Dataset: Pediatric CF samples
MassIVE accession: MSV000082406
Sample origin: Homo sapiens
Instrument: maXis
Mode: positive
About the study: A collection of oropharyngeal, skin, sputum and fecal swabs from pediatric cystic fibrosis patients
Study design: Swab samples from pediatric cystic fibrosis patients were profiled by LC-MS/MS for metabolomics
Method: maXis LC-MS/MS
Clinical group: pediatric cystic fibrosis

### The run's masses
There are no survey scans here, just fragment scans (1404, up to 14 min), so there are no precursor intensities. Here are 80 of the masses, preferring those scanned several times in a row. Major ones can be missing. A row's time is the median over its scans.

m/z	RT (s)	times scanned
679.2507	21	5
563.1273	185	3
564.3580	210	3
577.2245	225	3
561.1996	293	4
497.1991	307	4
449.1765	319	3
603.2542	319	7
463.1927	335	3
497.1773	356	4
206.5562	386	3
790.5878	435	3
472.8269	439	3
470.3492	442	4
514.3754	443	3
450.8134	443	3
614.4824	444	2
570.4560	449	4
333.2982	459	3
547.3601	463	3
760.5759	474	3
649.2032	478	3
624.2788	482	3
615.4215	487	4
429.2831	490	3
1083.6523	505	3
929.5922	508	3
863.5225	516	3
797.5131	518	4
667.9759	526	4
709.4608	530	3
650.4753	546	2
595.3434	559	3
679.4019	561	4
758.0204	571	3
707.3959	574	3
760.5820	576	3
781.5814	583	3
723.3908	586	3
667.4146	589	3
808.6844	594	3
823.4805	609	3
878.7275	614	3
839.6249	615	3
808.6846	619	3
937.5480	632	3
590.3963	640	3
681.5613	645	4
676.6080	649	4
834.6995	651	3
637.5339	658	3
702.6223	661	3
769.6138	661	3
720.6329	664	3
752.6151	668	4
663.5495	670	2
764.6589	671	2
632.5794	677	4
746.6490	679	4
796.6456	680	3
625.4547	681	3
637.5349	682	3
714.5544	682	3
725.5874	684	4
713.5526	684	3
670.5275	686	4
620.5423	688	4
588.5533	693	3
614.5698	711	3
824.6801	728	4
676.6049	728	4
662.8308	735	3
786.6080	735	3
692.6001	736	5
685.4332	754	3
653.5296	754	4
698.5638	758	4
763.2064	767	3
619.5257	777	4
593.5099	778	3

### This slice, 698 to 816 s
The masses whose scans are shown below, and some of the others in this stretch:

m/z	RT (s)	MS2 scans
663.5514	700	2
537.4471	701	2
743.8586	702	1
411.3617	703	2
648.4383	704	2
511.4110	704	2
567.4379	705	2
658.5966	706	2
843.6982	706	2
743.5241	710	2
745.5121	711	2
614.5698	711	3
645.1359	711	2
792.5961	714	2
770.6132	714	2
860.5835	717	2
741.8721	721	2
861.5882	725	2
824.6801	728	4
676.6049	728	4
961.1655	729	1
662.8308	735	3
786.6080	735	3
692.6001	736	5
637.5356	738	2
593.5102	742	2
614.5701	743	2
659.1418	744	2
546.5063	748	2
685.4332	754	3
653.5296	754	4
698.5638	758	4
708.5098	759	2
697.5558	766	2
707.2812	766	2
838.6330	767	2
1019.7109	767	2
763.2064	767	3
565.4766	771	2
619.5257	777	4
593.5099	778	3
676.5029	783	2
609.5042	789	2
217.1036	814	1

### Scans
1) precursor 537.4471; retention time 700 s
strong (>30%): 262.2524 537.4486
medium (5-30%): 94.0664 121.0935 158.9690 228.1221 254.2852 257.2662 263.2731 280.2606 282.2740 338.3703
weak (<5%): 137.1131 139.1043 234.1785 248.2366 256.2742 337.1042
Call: Ion formula C31H62NaO5+; adduct and structure open. This ion alone may not settle the call.

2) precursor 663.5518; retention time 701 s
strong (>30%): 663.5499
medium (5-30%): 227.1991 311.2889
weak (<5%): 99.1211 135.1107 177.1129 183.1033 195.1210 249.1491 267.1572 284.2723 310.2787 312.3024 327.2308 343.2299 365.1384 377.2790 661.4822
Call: Ion formula probably C41H75O6+. This scan alone may not settle the call.

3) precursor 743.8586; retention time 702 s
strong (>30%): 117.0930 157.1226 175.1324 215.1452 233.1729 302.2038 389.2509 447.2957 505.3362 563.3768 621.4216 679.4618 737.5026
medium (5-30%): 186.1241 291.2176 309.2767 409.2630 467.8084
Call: Low-mass fragments fit 157.1226 C9H17O2+. Formula: undetermined. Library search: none.

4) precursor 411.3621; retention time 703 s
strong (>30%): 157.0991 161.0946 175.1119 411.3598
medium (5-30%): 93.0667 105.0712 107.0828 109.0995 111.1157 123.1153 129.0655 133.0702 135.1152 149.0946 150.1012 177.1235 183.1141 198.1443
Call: Ion formula probably C29H47O+. This scan alone may not settle the call.

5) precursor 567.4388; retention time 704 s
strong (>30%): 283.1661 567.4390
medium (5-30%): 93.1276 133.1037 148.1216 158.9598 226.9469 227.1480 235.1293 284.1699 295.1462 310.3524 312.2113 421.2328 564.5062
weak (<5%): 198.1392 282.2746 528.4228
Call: Ion formula probably C37H59O4+. This scan alone may not settle the call. Much of the strong signal is not assigned to this ion.

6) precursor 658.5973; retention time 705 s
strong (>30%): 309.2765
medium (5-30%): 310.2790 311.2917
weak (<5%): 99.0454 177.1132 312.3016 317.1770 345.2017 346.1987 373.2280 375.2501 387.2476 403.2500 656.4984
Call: Ion formula probably C39H80NO6+. Confidence 0.59.
Possible structures for C39H76O6 [M+NH4]+ (probability): CCCCCCCCC=CCCCCCCCC(=O)OCCOCCOCCOCCOCCCCCCCCCCCCC (in silico), p=0.15; not listed, p=0.85

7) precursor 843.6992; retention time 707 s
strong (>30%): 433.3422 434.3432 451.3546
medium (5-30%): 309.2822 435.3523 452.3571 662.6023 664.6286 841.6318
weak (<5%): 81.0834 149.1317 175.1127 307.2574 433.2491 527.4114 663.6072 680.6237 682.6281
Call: Ion formula probably C58H92NaO2+. Confidence 0.85.

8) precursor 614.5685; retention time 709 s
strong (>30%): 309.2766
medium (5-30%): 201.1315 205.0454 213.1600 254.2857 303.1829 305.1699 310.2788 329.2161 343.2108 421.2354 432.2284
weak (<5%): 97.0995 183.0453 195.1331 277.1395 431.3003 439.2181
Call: Ion formula probably C37H76NO5+. Confidence 0.72.

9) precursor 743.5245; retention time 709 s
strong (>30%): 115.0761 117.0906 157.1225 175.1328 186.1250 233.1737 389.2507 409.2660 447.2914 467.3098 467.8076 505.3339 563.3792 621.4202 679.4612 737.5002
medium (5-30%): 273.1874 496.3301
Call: Low-mass fragments fit 157.1225 C9H17O2+. Formula: undetermined. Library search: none.

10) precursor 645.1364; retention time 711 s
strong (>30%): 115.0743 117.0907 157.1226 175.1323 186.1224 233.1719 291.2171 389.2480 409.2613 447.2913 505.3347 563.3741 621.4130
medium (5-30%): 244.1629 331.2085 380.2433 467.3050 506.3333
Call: Low-mass fragments fit 157.1226 C9H17O2+, 117.0907 C6H13O2+. Formula: undetermined. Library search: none.

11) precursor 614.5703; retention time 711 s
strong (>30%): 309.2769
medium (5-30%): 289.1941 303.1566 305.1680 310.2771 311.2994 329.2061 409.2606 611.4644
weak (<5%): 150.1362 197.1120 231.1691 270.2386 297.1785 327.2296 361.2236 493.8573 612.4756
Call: Ion formula probably C37H76NO5+. Confidence 0.81.

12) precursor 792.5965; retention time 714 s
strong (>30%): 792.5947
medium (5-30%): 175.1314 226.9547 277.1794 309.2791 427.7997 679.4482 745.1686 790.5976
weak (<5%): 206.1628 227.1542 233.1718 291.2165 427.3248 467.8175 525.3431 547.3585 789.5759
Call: A weak lead: HexCer 38:2;O3, C44H83NO9, [M+Na]+. This ion alone may not settle the call. Confidence 0.70.

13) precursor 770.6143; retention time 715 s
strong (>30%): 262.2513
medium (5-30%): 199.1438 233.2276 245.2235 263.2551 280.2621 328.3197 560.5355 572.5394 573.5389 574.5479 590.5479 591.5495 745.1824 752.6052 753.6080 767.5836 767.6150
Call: Elutes with scan 12, and together they fit one molecule, C44H83NO9, as [M+Na]+ there and [M+H]+ here. Lipid HexCer 38:2;O3 (C44H83NO9, [M+H]+); chains and positions are not fixed. Confidence 0.95.

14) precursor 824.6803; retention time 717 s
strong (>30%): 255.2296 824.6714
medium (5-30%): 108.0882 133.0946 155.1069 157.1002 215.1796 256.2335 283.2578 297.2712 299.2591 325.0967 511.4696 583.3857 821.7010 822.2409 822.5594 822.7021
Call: Low-mass fragments fit 157.1002 C12H13+, 155.1069 C9H15O2+. Formula: undetermined. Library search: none.

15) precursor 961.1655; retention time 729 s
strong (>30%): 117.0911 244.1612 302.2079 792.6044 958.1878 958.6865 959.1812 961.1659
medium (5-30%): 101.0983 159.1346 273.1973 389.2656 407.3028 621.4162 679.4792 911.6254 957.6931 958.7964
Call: Low-mass fragments fit 117.0911 C6H13O2+. Formula: undetermined. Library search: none.

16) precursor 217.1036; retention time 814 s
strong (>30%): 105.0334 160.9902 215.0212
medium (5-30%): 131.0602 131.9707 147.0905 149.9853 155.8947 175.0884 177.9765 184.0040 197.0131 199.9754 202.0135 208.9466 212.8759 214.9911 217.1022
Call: Low-mass fragments fit 147.0905 C9H11N2+. Formula: undetermined. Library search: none.

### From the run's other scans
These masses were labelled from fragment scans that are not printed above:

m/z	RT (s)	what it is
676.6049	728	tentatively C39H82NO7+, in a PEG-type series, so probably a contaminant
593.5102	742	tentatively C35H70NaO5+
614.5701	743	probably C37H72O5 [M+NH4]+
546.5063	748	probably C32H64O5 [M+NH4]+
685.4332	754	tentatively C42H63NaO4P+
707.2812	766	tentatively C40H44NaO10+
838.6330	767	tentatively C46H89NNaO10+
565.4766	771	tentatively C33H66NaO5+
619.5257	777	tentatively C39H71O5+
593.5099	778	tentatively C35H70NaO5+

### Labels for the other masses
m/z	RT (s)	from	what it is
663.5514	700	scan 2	tentatively C41H75O6+
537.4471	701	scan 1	probably C31H62NaO5+
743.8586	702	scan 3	unassigned
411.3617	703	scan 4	tentatively C29H47O+
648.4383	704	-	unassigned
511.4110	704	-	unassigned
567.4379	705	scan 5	tentatively C37H59O4+ (the spectrum may be mixed)
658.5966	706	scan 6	tentatively C39H80NO6+
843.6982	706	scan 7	tentatively C58H92NaO2+
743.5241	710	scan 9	unassigned
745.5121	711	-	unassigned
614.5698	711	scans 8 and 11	tentatively C37H76NO5+
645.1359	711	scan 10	unassigned
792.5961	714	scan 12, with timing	probably [M+Na]+ of the molecule that gives 770.6132 (HexCer 38:2;O3)
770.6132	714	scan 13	HexCer 38:2;O3, C44H83NO9 [M+H]+
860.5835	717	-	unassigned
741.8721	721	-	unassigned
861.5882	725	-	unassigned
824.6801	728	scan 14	unassigned
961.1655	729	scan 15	unassigned
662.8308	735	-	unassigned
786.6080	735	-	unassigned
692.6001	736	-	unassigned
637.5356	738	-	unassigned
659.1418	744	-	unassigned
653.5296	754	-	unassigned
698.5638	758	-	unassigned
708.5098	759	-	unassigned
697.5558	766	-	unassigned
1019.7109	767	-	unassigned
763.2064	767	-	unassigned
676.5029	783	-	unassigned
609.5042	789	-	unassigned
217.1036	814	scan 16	unassigned

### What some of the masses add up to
- At 714 s, 2 masses probably come from one molecule, HexCer 38:2;O3 (C44H83NO9): 770.6132 [M+H]+ and 792.5961 [M+Na]+.